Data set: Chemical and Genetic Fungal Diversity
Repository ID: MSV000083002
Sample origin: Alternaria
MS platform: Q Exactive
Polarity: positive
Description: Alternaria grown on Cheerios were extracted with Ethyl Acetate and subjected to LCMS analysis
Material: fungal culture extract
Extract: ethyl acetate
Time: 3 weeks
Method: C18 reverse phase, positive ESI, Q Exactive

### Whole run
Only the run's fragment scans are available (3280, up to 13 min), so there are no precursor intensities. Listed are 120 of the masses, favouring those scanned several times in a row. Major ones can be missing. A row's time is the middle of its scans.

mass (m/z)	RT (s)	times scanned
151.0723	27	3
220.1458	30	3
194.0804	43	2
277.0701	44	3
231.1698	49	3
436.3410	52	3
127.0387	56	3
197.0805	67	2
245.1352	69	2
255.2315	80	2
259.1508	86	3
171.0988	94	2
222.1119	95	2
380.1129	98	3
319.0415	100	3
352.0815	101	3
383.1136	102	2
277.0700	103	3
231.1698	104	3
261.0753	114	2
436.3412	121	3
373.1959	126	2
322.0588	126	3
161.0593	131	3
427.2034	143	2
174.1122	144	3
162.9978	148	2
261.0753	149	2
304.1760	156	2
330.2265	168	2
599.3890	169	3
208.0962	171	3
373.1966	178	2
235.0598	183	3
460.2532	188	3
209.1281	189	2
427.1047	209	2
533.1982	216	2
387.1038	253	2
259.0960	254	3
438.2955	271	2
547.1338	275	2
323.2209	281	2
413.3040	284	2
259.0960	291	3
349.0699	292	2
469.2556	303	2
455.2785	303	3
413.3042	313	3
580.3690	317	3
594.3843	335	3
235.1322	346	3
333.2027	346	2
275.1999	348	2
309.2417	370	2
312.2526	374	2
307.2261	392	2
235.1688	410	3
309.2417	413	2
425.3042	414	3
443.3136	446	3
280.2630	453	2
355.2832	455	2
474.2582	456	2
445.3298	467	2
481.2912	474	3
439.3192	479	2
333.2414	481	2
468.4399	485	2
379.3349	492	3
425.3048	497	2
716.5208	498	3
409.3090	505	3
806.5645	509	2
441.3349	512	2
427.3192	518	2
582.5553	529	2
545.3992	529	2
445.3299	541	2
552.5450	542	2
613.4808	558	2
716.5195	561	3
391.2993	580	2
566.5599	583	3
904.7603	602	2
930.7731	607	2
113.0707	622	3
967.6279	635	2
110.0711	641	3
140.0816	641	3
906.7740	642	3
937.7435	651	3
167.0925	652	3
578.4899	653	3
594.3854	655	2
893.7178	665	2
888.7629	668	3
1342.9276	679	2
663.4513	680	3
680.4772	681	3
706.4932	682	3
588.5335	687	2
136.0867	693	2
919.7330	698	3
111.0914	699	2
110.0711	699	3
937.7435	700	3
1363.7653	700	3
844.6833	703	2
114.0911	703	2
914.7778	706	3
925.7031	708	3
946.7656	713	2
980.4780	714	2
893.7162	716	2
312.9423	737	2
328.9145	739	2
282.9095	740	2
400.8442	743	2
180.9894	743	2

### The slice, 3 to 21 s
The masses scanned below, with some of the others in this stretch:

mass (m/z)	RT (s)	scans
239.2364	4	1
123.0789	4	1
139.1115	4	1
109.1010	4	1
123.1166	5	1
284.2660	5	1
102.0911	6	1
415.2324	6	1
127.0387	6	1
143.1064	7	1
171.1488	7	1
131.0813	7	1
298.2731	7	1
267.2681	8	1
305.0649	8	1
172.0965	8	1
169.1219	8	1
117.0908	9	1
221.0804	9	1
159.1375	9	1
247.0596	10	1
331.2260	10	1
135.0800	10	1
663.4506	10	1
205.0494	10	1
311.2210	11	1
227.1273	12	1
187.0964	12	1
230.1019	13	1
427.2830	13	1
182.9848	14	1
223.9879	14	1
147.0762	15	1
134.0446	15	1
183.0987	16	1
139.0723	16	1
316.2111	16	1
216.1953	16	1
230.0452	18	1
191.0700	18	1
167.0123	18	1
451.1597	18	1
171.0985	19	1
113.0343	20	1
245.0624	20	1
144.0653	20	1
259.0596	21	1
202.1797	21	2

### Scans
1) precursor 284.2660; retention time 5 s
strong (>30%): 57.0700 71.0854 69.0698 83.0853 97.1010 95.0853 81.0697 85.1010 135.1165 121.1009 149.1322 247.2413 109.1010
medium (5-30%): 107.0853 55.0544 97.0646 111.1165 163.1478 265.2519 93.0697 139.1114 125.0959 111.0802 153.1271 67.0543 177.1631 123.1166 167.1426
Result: Low-mass fragments fit 83.0853 C6H11+, 81.0697 C6H9+, 71.0854 C5H11+, 69.0698 C5H9+, 67.0543 C5H7+, 57.0700 C4H9+, 55.0544 C4H7+.

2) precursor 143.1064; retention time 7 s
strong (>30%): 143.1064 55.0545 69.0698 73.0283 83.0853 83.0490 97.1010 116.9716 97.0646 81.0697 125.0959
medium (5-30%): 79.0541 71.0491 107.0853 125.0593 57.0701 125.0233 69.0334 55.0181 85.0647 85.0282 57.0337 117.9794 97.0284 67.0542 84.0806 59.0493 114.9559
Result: Mass differences fit H2O to 125.0959, CH2O2 to 97.1010, C2H6O to 97.0646, C2H4O2 to 83.0853. Low-mass fragments fit 125.0959 C8H13O+, 97.1010 C7H13+, 97.0646 C6H9O+, 85.0647 C5H9O+, 85.0282 C4H5O2+, 84.0806 C5H10N+, 83.0853 C6H11+, 83.0490 C5H7O+, 81.0697 C6H9+, 73.0283 C3H5O2+, 71.0491 C4H7O+, 69.0698 C5H9+, 69.0334 C4H5O+, 67.0542 C5H7+, 59.0493 C3H7O+, 57.0701 C4H9+, 57.0337 C3H5O+, 55.0545 C4H7+, 55.0181 C3H3O+. Possible markers: 84.0806 (lysine or pipecolate immonium).

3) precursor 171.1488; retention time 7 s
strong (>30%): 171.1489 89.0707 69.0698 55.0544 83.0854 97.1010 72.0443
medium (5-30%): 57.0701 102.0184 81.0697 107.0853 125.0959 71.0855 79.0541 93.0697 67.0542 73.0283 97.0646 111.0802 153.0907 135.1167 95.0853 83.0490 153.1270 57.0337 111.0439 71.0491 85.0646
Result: Likely formula C9H18N2O ([M+H]+, ion C9H19N2O+).
Fragment ions: 55.0544 = C4H7+; 57.0337 = C3H5O+; 57.0701 = C4H9+; 67.0542 = C5H7+; 69.0698 = C5H9+; 71.0491 = C4H7O+; 71.0855 = C5H11+; 72.0443 = C3H6NO+ loss of C6H13N; 79.0541 = C6H7+; 81.0697 = C6H9+ loss of C3H10N2O; 83.0490 = C5H7O+ loss of C4H12N2; 83.0854 = C6H11+ loss of C3H8N2O; 85.0646 = C5H9O+ loss of C4H10N2; 89.0707 = C3H9N2O+ loss of C6H10; 93.0697 = C7H9+; 95.0853 = C7H11+ loss of C2H8N2O; 97.0646 = C6H9O+ loss of C3H10N2; 97.1010 = C7H13+ loss of C2H6N2O; 107.0853 = C8H11+; 111.0802 = C7H11O+ loss of C2H8N2; 125.0959 = C8H13O+ loss of CH6N2; 171.1489 = C9H19N2O+ (precursor)

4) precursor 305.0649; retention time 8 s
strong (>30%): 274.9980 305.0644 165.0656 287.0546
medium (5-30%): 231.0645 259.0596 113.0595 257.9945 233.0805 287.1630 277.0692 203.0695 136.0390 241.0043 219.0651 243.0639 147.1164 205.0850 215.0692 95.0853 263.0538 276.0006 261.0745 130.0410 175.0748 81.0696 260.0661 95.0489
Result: Likely formula C15H12O7 ([M+H]+, ion C15H13O7+).

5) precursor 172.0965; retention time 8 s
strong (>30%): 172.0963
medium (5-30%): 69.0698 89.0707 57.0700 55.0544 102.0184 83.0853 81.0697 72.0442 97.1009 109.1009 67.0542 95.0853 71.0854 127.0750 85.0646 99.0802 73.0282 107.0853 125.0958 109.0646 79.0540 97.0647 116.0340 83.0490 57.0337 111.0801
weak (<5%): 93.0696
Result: Likely formula C8H13NO3 ([M+H]+, ion C8H14NO3+).
Fragment ions: 55.0544 = C4H7+; 57.0337 = C3H5O+; 57.0700 = C4H9+; 67.0542 = C5H7+; 69.0698 = C5H9+; 71.0854 = C5H11+; 72.0442 = C3H6NO+; 73.0282 = C3H5O2+ loss of C5H9NO; 79.0540 = C6H7+ loss of C2H7NO3; 81.0697 = C6H9+ loss of C2H5NO3; 83.0490 = C5H7O+ loss of C3H7NO2; 83.0853 = C6H11+ loss of C2H3NO3; 85.0646 = C5H9O+ loss of C3H5NO2; 93.0696 = C7H9+ loss of CH5NO3; 95.0853 = C7H11+ loss of CH3NO3; 97.0647 = C6H9O+ loss of C2H5NO2; 97.1009 = C7H13+ loss of CHNO3; 99.0802 = C6H11O+ loss of C2H3NO2; 102.0184 = C3H4NO3+ loss of C5H10; 109.0646 = C7H9O+ loss of CH5NO2; 111.0801 = C7H11O+ loss of CH3NO2; 116.0340 = C4H6NO3+ loss of C4H8; 127.0750 = C7H11O2+ loss of CH3NO; 172.0963 = C8H14NO3+ (precursor)

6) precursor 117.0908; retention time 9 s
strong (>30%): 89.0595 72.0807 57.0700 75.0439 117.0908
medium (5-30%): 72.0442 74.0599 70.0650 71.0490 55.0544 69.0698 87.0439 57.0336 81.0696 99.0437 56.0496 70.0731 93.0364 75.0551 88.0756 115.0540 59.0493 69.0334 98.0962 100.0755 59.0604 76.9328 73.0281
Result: Mass differences fit C2H4 to 89.0595, C3H6 to 75.0439, C2H6O to 71.0490, C2H4O2 to 57.0700. Low-mass fragments fit 89.0595 C4H9O2+, 88.0756 C4H10NO+, 87.0439 C4H7O2+, 75.0551 C2H7N2O+, 75.0439 C3H7O2+, 74.0599 C3H8NO+, 73.0281 C3H5O2+, 72.0807 C4H10N+, 72.0442 C3H6NO+, 71.0490 C4H7O+, 70.0650 C4H8N+, 69.0698 C5H9+, 59.0604 C2H7N2+, 59.0493 C3H7O+, 57.0700 C4H9+, 57.0336 C3H5O+, 56.0496 C3H6N+, 55.0544 C4H7+. Possible markers: 89.0595 (polyethylene glycol unit), 70.0650 (proline immonium).

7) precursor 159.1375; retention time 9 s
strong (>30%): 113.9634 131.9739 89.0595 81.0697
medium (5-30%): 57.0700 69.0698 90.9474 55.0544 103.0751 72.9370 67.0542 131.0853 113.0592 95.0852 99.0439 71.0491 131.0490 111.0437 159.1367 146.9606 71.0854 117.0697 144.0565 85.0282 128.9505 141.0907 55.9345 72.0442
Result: Likely formula C9H18O2 ([M+H]+, ion C9H19O2+).

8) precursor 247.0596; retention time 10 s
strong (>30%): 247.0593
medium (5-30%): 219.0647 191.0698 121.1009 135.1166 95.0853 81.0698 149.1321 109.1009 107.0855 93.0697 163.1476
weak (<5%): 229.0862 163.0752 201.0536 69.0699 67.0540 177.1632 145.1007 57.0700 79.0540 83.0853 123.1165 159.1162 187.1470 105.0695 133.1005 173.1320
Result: Tentative composition C13H11O5+.

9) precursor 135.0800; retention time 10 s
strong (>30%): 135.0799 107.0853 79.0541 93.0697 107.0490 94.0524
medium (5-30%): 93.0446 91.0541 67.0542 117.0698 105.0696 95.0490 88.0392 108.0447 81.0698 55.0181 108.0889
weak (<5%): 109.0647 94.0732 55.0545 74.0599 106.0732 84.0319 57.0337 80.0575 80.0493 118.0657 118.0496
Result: Ion formula C9H11O+; adduct and structure open. This scan alone may not settle the call.
Fragment ions: 55.0181 = C3H3O+ loss of C6H8; 55.0545 = C4H7+ loss of C5H4O; 67.0542 = C5H7+ loss of C4H4O; 79.0541 = C6H7+ loss of C3H4O; 81.0698 = C6H9+ loss of C3H2O; 91.0541 = C7H7+ loss of C2H4O; 93.0697 = C7H9+ loss of C2H2O; 95.0490 = C6H7O+ loss of C3H4; 105.0696 = C8H9+ loss of CH2O; 107.0490 = C7H7O+ loss of C2H4; 107.0853 = C8H11+ loss of CO; 109.0647 = C7H9O+ loss of C2H2; 117.0698 = C9H9+ loss of H2O; 135.0799 = C9H11O+ (precursor)

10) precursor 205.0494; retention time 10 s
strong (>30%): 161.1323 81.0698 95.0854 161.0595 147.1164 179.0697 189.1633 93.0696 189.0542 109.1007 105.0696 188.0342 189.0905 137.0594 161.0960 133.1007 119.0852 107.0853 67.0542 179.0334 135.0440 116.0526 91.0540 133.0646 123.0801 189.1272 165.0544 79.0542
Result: Mass differences fit CO2 to 161.0595. Low-mass fragments fit 91.0540 C7H7+, 79.0542 C6H7+, 67.0542 C5H7+. Possible markers: 91.0540 (benzyl or tropylium).

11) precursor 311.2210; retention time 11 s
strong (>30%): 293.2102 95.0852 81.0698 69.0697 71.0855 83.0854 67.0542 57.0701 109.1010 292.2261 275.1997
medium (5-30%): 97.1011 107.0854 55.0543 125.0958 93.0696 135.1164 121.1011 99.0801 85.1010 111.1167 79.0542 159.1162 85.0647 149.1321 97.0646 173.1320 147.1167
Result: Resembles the [M+H-H2O]+ spectrum of 8-hydroxy-8-(3-octyloxiran-2-yl)octanoic acid (CCCCCCCCC1OC1C(O)CCCCCCC(=O)O, m/z 297.2424); the precursor differs by +O -H2. Ion formula C18H31O4+. Reads as CH2 oxidized to a carbonyl. The scaffold is a hypothesis.
Fragment ions: 55.0543 = C4H7+; 57.0701 = C4H9+; 67.0542 = C5H7+; 69.0697 = C5H9+; 71.0855 = C5H11+; 79.0542 = C6H7+; 81.0698 = C6H9+; 83.0854 = C6H11+; 85.0647 = C5H9O+; 85.1010 = C6H13+; 93.0696 = C7H9+; 95.0852 = C7H11+; 97.0646 = C6H9O+; 97.1011 = C7H13+; 99.0801 = C6H11O+; 107.0854 = C8H11+; 109.1010 = C8H13+; 125.0958 = C8H13O+; 135.1164 = C10H15+; 147.1167 = C11H15+; 149.1321 = C11H17+; 159.1162 = C12H15+; 275.1997 = C18H27O2+ loss of 2 H2O; 293.2102 = C18H29O3+ loss of H2O

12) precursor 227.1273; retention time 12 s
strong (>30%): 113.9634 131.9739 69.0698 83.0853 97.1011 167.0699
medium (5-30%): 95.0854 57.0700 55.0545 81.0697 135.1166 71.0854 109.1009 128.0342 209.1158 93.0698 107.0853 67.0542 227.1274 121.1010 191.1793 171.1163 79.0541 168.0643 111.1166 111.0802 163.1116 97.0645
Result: Likely formula C12H18O4 ([M+H]+, ion C12H19O4+).
Fragment ions: 55.0545 = C4H7+; 57.0700 = C4H9+; 67.0542 = C5H7+; 69.0698 = C5H9+; 71.0854 = C5H11+; 79.0541 = C6H7+; 81.0697 = C6H9+; 83.0853 = C6H11+; 93.0698 = C7H9+; 95.0854 = C7H11+; 97.0645 = C6H9O+; 97.1011 = C7H13+; 107.0853 = C8H11+; 109.1009 = C8H13+; 111.0802 = C7H11O+; 111.1166 = C8H15+; 135.1166 = C10H15+ loss of C2H4O4; 163.1116 = C11H15O+ loss of CH2O2 + H2O; 167.0699 = C9H11O3+ loss of C3H8O; 209.1158 = C12H17O3+ loss of H2O; 227.1274 = C12H19O4+ (precursor)

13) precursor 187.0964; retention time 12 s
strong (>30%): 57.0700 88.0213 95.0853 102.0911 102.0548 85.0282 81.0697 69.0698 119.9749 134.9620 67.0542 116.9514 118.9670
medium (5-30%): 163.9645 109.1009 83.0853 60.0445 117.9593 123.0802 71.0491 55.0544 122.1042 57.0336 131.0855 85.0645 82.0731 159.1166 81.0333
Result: Tentative composition C9H15O4+.
Fragment ions: 55.0544 = C4H7+; 57.0336 = C3H5O+; 57.0700 = C4H9+; 67.0542 = C5H7+; 69.0698 = C5H9+; 71.0491 = C4H7O+; 81.0333 = C5H5O+; 81.0697 = C6H9+; 83.0853 = C6H11+; 85.0282 = C4H5O2+; 85.0645 = C5H9O+; 95.0853 = C7H11+ loss of C2H4O4; 109.1009 = C8H13+ loss of CH2O4; 123.0802 = C8H11O+ loss of CH2O2 + H2O

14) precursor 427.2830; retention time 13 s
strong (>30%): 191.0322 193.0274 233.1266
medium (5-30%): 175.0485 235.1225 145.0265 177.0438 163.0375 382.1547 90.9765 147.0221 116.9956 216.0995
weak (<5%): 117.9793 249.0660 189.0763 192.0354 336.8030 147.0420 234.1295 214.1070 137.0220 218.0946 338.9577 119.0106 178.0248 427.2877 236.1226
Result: Ion formula C27H39O4+; adduct and structure open. This scan alone may not settle the call.

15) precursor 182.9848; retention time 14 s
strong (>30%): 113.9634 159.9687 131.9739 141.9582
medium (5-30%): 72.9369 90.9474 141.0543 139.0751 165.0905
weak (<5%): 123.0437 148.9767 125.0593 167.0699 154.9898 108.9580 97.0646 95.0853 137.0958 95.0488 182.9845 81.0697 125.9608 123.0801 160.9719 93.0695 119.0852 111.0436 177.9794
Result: Reads as inorganic or metal-containing ion.

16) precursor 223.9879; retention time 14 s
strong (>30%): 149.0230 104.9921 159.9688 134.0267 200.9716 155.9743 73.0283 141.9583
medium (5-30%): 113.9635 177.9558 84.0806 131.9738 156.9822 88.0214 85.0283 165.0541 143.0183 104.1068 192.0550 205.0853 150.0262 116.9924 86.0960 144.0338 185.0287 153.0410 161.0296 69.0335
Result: Likely iron adduct ion: FeC7H8N2O3+. This scan alone may not settle the call.

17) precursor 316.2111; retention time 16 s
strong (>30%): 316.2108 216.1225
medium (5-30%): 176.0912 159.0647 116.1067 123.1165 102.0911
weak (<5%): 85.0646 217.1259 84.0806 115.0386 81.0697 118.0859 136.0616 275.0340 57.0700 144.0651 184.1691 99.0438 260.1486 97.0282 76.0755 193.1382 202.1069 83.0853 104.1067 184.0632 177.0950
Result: [M+H]+ of C16H29NO5; best candidate, uncertain: COC(=O)CCC(=O)OCCN1C(C)(C)CC(O)CC1(C)C.
Fragment ions: 84.0806 = C5H10N+; 85.0646 = C5H9O+; 102.0911 = C5H12NO+; 115.0386 = C5H7O3+; 116.1067 = C6H14NO+; 123.1165 = C9H15+; 159.0647 = C7H11O4+; 176.0912 = C7H14NO4+; 216.1225 = C10H18NO4+; 316.2108 = C16H30NO5+ (precursor)
Possible structures for C16H29NO5 [M+H]+ (probability): COC(=O)CCC(=O)OCCN1C(C)(C)CC(O)CC1(C)C 64%; C=C(CC(=O)OC)OOCCN1C(C)(C)CC(O)CC1(C)C 6%; COC(=O)CCC(=O)OCCN1C(C)(C)CCC(O)C1(C)C 3%; other 27%

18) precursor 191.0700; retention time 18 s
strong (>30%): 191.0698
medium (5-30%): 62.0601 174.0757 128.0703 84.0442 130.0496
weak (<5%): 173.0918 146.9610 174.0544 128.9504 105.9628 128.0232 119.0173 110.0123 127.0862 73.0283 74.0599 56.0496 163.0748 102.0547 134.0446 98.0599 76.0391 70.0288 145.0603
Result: Tentative composition C11H11O3+. This scan alone may not settle the call.

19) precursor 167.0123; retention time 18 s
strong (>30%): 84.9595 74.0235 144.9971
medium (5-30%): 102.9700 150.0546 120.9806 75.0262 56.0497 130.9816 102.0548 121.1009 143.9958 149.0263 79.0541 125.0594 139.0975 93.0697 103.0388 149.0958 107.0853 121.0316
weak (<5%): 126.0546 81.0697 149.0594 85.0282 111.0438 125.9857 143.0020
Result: Reads as inorganic or metal-containing ion. This scan alone may not settle the call.

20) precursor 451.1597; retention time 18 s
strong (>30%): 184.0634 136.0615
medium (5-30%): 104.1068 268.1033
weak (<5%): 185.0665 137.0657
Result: Low-mass fragments fit 136.0615 C5H6N5+, 104.1068 C5H14NO+. Possible markers: 136.0615 (protonated adenine), 104.1068 (choline).

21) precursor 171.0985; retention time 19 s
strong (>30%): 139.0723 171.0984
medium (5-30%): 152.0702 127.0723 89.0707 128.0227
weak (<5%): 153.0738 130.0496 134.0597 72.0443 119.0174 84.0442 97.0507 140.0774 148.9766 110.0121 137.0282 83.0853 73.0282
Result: [M+H]+ of C5H10N6O, probably 2-N-(methoxymethyl)-1,3,5-triazine-2,4,6-triamine, COCNc1nc(N)nc(N)n1.
Fragment ions: 89.0707 = C3H9N2O+ loss of C2H2N4; 171.0984 = C5H11N6O+ (precursor)
Possible structures for C5H10N6O [M+H]+ (probability): 2-N-(methoxymethyl)-1,3,5-triazine-2,4,6-triamine, COCNc1nc(N)nc(N)n1 73%; other 27%

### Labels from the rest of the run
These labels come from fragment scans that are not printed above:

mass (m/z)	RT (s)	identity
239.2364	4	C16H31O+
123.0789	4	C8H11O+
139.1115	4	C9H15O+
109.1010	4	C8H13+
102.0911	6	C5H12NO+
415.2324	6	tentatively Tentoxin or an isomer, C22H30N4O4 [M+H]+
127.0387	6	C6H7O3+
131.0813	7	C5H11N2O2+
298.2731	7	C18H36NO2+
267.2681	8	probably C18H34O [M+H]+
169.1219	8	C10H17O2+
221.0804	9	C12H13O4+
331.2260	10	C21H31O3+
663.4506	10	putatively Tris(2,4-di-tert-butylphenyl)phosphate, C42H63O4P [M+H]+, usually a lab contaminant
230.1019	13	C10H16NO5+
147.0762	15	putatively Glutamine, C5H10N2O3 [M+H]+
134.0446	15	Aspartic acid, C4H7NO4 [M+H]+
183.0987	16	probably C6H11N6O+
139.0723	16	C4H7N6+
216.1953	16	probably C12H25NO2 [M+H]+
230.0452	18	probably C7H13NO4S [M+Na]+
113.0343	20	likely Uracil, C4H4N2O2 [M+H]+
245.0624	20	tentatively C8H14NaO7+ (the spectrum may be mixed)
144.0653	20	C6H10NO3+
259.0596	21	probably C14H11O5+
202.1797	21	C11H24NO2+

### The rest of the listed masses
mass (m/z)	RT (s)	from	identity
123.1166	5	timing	probably [M+H-2H2O]+ of the molecule that gives 159.1375 (C9H18O2)
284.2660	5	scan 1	unlabelled
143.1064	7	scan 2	unlabelled
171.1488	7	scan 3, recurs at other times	probably C9H18N2O [M+H]+ (perhaps background, or a peak's tail)
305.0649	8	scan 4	probably C15H12O7 [M+H]+
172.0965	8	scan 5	probably C8H13NO3 [M+H]+
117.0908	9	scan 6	unlabelled
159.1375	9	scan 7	probably C9H18O2 [M+H]+
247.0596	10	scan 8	tentatively C13H11O5+
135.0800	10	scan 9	probably C9H11O+
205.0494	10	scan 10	unlabelled
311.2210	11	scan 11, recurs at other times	C18H31O4+ (perhaps background, or a peak's tail)
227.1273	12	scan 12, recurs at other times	probably C12H18O4 [M+H]+ (perhaps background, or a peak's tail)
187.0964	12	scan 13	tentatively C9H15O4+
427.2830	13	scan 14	probably C27H39O4+
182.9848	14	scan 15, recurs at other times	probably an inorganic or metal-containing ion (perhaps background, or a peak's tail)
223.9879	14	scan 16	probably an iron adduct ion
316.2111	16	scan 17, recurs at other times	tentatively COC(=O)CCC(=O)OCCN1C(C)(C)CC(O)CC1(C)C, C16H29NO5 [M+H]+, usually a lab contaminant (perhaps background, or a peak's tail)
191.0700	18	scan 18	tentatively C11H11O3+
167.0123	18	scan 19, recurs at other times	probably an inorganic or metal-containing ion (perhaps background, or a peak's tail)
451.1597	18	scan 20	unlabelled
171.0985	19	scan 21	likely 2-N-(methoxymethyl)-1,3,5-triazine-2,4,6-triamine, C5H10N6O [M+H]+

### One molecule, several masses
- At 9 s, 2 masses probably come from one molecule, C9H18O2: 159.1375 [M+H]+ and 123.1166 [M+H-2H2O]+.